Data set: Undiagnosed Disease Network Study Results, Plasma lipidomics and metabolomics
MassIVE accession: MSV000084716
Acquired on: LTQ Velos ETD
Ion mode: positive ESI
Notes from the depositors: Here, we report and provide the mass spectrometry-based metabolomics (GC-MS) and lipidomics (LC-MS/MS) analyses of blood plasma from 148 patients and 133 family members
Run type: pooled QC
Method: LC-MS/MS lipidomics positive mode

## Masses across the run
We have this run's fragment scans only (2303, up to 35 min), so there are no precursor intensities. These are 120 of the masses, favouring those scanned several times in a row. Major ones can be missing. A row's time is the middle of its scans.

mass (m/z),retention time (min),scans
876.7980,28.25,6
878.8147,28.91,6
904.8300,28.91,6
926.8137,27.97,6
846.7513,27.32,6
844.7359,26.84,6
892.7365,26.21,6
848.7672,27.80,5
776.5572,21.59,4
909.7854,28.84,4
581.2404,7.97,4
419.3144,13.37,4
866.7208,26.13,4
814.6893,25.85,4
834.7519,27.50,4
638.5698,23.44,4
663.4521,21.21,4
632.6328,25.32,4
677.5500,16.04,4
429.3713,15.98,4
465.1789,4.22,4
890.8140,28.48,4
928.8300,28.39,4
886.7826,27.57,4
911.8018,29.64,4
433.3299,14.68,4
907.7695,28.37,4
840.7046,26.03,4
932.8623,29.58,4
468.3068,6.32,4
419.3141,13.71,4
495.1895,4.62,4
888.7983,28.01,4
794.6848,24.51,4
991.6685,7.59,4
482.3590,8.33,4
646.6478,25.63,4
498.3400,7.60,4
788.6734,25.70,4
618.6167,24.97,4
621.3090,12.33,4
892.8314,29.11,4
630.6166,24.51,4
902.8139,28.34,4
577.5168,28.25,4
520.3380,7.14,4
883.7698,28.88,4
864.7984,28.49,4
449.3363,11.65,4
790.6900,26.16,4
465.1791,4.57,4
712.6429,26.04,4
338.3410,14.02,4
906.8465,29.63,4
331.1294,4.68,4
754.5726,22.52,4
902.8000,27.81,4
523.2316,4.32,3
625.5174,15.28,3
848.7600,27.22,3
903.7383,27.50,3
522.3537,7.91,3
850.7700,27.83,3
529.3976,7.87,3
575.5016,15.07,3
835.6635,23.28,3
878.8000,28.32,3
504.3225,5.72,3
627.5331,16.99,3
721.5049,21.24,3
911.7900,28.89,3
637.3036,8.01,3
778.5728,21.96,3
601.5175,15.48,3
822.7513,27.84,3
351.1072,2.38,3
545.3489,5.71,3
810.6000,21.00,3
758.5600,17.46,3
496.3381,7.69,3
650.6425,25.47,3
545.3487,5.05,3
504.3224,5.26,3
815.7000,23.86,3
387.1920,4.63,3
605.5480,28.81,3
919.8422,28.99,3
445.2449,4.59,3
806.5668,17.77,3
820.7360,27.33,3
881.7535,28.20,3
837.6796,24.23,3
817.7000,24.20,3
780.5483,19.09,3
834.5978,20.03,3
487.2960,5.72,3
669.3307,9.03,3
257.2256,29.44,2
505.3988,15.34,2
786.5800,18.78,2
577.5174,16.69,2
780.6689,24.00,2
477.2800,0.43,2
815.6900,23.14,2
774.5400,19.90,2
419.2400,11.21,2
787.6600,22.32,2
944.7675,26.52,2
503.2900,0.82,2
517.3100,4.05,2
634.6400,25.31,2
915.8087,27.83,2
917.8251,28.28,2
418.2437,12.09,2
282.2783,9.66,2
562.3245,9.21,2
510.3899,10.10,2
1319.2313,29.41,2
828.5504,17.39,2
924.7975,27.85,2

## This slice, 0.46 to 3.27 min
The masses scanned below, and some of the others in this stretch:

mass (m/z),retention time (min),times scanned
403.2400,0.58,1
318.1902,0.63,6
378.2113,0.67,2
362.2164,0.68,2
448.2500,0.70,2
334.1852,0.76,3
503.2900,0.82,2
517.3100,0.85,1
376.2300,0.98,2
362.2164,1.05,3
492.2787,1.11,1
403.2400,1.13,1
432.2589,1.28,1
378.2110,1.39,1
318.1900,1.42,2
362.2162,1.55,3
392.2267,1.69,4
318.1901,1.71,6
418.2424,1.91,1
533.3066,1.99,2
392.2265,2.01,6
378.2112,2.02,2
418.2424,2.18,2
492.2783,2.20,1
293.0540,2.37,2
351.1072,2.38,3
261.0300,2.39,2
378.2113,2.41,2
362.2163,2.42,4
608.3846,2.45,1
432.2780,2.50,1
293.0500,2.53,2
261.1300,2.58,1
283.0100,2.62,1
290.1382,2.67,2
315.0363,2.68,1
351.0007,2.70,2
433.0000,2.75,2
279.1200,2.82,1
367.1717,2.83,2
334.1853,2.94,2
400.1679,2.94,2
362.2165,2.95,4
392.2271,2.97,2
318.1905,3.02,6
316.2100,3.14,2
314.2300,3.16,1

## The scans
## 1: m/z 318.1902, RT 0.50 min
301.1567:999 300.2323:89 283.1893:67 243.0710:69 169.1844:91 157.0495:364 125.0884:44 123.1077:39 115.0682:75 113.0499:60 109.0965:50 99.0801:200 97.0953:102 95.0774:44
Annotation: Ion formula C15H28NO6+; adduct and structure open. This scan alone may not settle the call. Much of the strong signal is not assigned to this ion.

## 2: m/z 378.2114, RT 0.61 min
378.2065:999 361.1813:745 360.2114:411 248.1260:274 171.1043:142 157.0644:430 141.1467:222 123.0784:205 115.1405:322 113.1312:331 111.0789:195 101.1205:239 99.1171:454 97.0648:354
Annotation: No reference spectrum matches. Formula: undetermined. By mass alone: 99.1171 C7H15+, 97.0648 C6H9O+.

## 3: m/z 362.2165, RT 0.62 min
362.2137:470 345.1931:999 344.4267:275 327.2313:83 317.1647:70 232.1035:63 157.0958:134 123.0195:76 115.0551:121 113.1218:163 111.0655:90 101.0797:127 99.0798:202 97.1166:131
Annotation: Ion formula C17H32NO7+; adduct and structure open. This scan alone may not settle the call.

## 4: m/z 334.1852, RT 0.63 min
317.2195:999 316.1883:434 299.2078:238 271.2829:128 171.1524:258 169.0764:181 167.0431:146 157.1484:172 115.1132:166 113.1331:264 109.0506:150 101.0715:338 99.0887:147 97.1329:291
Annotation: Best ion formula, uncertain: C15H28NO7+. This scan alone may not settle the call. Much of the strong signal is not assigned to this ion.

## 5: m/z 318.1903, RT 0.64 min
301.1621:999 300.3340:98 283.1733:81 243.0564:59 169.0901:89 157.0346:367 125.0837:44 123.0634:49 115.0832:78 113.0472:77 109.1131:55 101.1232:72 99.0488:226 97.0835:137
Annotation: Ion formula C15H28NO6+; adduct and structure open. This scan alone may not settle the call.

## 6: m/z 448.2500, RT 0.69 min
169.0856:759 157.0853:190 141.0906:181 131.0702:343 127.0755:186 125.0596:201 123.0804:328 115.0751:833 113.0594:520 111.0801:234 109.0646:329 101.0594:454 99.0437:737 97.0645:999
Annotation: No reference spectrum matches. Tentative formulas, best first: C25H38NO4S+ 0.71; C19H39NNaO9+ 0.17. Top candidate: [M+H]+ of C25H37NO4S. Assuming C25H38NO4S+: assigned ions: 169.0856 C9H13O3+, 157.0853 C8H13O3+, 141.0906 C8H13O2+, 131.0702 C6H11O3+, 127.0755 C7H11O2+, 125.0596 C7H9O2+, 123.0804 C8H11O+, 115.0751 C6H11O2+, 113.0594 C6H9O2+, 111.0801 C7H11O+, 109.0646 C7H9O+, 101.0594 C5H9O2+, 99.0437 C5H7O2+, 97.0645 C6H9O+.

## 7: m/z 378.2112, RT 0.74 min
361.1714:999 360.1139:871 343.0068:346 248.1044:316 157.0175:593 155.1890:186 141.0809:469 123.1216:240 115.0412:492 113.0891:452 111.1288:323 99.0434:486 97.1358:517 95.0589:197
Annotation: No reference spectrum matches. Formula: undetermined. By mass alone: 99.0434 C5H7O2+.

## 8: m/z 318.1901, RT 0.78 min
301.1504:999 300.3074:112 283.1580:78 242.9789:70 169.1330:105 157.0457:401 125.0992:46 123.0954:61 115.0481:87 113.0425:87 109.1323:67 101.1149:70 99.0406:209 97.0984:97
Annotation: Ion formula C15H28NO6+; adduct and structure open. This scan alone may not settle the call.

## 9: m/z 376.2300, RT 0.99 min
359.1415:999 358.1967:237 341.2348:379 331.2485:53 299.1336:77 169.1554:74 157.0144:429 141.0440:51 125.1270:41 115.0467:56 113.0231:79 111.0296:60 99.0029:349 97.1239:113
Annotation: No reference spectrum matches. Formula: undetermined. By mass alone: 141.0440 C9H5N2+, 113.0231 C5H5O3+.

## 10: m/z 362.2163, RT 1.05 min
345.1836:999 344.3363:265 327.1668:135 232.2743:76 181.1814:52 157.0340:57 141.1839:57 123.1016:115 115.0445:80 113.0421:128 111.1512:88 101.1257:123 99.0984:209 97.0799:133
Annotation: Ion formula C17H32NO7+; adduct and structure open. This scan alone may not settle the call. Much of the strong signal is not assigned to this ion.

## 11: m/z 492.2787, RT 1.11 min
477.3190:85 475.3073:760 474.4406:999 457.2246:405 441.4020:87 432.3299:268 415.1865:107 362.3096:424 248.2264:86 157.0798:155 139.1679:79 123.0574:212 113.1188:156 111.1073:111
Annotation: Ion formula C23H42NO10+; adduct and structure open. This scan alone may not settle the call. Much of the strong signal is not assigned to this ion.

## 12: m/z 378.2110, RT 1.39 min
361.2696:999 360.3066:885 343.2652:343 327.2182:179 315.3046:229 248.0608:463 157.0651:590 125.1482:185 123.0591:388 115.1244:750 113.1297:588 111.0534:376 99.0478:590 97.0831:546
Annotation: Best ion formula, uncertain: C17H32NO8+. This scan alone may not settle the call. Much of the strong signal is not assigned to this ion.

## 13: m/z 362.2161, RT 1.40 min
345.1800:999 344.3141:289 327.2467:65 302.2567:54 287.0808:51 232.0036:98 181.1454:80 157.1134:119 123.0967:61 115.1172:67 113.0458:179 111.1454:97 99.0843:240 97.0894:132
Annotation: Ion formula C17H32NO7+; adduct and structure open. This scan alone may not settle the call.

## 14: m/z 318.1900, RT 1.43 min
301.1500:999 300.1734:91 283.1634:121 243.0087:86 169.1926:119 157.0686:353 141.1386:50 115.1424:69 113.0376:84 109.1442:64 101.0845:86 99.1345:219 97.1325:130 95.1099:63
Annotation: Ion formula C15H28NO6+; adduct and structure open. This scan alone may not settle the call.

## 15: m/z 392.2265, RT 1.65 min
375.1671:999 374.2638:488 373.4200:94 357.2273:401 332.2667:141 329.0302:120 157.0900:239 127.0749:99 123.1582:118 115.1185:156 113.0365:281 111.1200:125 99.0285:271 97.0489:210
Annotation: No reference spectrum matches. Formula: undetermined. By mass alone: 127.0749 C7H11O2+.

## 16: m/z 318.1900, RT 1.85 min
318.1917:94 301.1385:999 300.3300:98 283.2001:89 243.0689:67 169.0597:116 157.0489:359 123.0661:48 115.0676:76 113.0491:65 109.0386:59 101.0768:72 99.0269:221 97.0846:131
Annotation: Ion formula C15H28NO6+; adduct and structure open. This scan alone may not settle the call. Much of the strong signal is not assigned to this ion.

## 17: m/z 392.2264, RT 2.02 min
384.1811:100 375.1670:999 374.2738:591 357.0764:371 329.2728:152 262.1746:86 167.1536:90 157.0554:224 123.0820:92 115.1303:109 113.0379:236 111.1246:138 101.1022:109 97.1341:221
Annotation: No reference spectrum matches. Formula: undetermined. By mass alone: 167.1536 C10H19N2+, 113.0379 C9H5+.

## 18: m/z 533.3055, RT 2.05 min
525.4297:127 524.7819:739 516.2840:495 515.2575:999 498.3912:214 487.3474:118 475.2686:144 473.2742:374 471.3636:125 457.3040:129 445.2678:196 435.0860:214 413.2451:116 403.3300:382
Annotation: Best ion formula, uncertain: C28H46NaO8+. This scan alone may not settle the call.

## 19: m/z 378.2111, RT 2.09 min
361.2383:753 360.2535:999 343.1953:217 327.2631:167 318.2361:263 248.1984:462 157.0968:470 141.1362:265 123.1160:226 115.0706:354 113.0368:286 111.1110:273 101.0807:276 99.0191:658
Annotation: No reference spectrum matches. Formula: undetermined. By mass alone: 157.0968 C7H13N2O2+, 99.0191 C3H3N2O2+.

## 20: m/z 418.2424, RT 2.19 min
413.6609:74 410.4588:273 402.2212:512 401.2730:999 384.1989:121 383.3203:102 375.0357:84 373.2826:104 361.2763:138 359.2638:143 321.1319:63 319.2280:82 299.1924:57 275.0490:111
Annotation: Best ion formula, uncertain: C20H36NO8+. This scan alone may not settle the call. Much of the strong signal is not assigned to this ion.

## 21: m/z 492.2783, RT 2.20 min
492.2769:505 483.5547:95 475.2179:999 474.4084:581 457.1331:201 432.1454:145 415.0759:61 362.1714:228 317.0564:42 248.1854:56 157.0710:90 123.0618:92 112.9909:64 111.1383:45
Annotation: Ion formula C23H42NO10+; adduct and structure open. This scan alone may not settle the call. Much of the strong signal is not assigned to this ion.

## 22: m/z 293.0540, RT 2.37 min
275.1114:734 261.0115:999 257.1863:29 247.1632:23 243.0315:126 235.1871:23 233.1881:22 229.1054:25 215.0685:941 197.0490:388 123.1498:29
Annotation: Reads as inorganic or metal-containing ion. This scan alone may not settle the call.

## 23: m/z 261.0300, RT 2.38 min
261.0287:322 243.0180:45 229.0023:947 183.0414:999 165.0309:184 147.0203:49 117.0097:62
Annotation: Reads as metal adduct ion.

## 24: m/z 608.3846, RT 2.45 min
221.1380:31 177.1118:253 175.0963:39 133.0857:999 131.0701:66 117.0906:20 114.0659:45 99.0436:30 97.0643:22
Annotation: C26H54O14, seen as [M+NH4]+; assigned to HO-PEG13-OH, OCCOCCOCCOCCOCCOCCOCCOCCOCCOCCOCCOCCOCCO. Class: Organooxygen compounds.
Peaks: 131.0701 = C6H11O3+; 133.0857 = C6H13O3+ from *CCOCCOCCO; 177.1118 = C8H17O4+ from *CCOCCOCCOCCO
Possible structures for C26H54O14 [M+NH4]+ (probability): HO-PEG13-OH, OCCOCCOCCOCCOCCOCCOCCOCCOCCOCCOCCOCCOCCO, p=92%; something else, p=8%

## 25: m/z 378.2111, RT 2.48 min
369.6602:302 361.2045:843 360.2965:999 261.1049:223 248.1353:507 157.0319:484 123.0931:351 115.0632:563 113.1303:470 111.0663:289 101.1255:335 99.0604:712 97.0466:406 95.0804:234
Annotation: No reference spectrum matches. Formula: undetermined. By mass alone: 111.0663 C4H7N4+.

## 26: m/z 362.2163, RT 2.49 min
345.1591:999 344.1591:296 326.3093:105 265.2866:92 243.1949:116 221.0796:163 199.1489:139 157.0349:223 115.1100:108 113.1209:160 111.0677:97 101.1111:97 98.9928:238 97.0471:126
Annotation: Ion formula C17H32NO7+; adduct and structure open. This scan alone may not settle the call. Much of the strong signal is not assigned to this ion.

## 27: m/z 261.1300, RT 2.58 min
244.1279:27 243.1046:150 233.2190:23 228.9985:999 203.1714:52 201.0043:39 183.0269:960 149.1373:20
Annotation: Best ion formula, uncertain: C10H22NaO6+. This ion alone may not settle the call.

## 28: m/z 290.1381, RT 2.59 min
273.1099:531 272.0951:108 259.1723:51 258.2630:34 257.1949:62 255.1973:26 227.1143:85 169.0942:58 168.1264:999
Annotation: Best ion formula, uncertain: C16H20NO4+. This scan alone may not settle the call.

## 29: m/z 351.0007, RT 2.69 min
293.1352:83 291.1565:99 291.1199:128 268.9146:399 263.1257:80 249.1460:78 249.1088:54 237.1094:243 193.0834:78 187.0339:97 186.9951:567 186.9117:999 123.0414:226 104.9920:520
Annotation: Probably not a sample metabolite as such: salt cluster ion, C8H12O8Na5+. This scan alone may not settle the call.

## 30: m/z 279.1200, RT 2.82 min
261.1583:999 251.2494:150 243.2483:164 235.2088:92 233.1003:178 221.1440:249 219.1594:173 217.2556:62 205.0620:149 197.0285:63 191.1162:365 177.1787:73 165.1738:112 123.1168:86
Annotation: Best ion formula, uncertain: C13H20NaO5+. This scan alone may not settle the call.

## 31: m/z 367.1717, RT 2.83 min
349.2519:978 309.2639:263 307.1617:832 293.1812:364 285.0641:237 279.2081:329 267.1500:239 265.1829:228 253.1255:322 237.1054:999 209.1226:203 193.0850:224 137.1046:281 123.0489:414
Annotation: Best ion formula, uncertain: C17H28NaO7+. This scan alone may not settle the call. Much of the strong signal is not assigned to this ion.

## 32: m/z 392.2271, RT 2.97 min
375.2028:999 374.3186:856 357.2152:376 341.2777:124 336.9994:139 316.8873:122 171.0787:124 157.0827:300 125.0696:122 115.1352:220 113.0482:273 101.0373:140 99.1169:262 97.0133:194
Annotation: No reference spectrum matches. Formula: undetermined. By mass alone: 99.1169 C7H15+.

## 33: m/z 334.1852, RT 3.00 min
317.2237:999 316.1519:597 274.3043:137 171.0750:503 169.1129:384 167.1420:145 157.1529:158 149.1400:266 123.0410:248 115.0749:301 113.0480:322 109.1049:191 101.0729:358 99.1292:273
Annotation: Ion formula C15H28NO7+; adduct and structure open. This scan alone may not settle the call.

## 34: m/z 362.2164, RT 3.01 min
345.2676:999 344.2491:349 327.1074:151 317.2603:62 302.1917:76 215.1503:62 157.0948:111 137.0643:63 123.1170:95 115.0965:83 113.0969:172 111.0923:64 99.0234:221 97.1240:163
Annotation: Ion formula C17H32NO7+; adduct and structure open. This scan alone may not settle the call.

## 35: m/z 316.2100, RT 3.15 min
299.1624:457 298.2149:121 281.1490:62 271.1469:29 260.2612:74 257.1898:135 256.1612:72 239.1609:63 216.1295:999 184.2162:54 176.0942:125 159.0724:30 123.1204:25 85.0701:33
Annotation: Best ion formula, uncertain: C16H30NO5+. This scan alone may not settle the call.

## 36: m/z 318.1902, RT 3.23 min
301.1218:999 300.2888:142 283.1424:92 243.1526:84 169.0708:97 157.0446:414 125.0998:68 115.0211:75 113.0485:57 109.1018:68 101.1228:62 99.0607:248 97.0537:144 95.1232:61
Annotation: Ion formula C15H28NO6+; adduct and structure open. This scan alone may not settle the call. Much of the strong signal is not assigned to this ion.

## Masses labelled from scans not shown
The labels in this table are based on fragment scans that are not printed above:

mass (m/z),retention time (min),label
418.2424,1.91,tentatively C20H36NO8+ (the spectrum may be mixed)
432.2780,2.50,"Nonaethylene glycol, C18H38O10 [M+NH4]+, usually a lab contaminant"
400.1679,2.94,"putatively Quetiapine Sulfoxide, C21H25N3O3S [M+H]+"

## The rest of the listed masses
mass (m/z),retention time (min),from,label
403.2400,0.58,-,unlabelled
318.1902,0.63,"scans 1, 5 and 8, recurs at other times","probably C15H28NO6+ (the spectrum may be mixed) (perhaps background, or a peak's tail)"
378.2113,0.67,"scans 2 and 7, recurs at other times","unlabelled (perhaps background, or a peak's tail)"
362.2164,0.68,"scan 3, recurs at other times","probably C17H32NO7+ (perhaps background, or a peak's tail)"
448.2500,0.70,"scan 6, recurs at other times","unlabelled (perhaps background, or a peak's tail)"
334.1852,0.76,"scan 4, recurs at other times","tentatively C15H28NO7+ (the spectrum may be mixed) (perhaps background, or a peak's tail)"
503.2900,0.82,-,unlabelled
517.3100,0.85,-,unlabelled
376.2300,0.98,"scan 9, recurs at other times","unlabelled (perhaps background, or a peak's tail)"
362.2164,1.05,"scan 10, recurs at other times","probably C17H32NO7+ (the spectrum may be mixed) (perhaps background, or a peak's tail)"
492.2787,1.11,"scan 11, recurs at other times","probably C23H42NO10+ (the spectrum may be mixed) (perhaps background, or a peak's tail)"
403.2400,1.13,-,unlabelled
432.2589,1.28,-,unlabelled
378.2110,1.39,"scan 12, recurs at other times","tentatively C17H32NO8+ (the spectrum may be mixed) (perhaps background, or a peak's tail)"
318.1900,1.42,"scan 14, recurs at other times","probably C15H28NO6+ (perhaps background, or a peak's tail)"
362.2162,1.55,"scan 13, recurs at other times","probably C17H32NO7+ (perhaps background, or a peak's tail)"
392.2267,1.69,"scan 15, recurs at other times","unlabelled (perhaps background, or a peak's tail)"
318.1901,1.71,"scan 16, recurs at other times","probably C15H28NO6+ (the spectrum may be mixed) (perhaps background, or a peak's tail)"
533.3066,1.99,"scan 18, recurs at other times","tentatively C28H46NaO8+ (perhaps background, or a peak's tail)"
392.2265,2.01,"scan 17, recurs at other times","unlabelled (perhaps background, or a peak's tail)"
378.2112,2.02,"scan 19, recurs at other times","unlabelled (perhaps background, or a peak's tail)"
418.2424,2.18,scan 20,tentatively C20H36NO8+ (the spectrum may be mixed)
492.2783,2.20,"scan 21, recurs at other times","probably C23H42NO10+ (the spectrum may be mixed) (perhaps background, or a peak's tail)"
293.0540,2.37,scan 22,probably an inorganic or metal-containing ion
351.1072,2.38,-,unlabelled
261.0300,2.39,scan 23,probably a metal adduct ion
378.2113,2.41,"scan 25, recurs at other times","unlabelled (perhaps background, or a peak's tail)"
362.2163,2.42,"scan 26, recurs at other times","probably C17H32NO7+ (the spectrum may be mixed) (perhaps background, or a peak's tail)"
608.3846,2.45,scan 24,"HO-PEG13-OH, C26H54O14 [M+NH4]+, usually a lab contaminant"
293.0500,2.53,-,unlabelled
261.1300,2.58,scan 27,tentatively C10H22NaO6+
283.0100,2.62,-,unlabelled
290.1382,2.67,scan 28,tentatively C16H20NO4+
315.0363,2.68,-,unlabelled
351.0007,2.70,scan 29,probably a salt cluster ion
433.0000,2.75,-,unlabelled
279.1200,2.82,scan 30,tentatively C13H20NaO5+
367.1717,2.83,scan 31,tentatively C17H28NaO7+ (the spectrum may be mixed)
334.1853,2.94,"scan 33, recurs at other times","probably C15H28NO7+ (perhaps background, or a peak's tail)"
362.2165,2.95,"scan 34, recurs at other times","probably C17H32NO7+ (perhaps background, or a peak's tail)"
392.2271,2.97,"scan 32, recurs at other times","unlabelled (perhaps background, or a peak's tail)"
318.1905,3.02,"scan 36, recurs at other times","probably C15H28NO6+ (the spectrum may be mixed) (perhaps background, or a peak's tail)"
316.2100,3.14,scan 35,tentatively C16H30NO5+
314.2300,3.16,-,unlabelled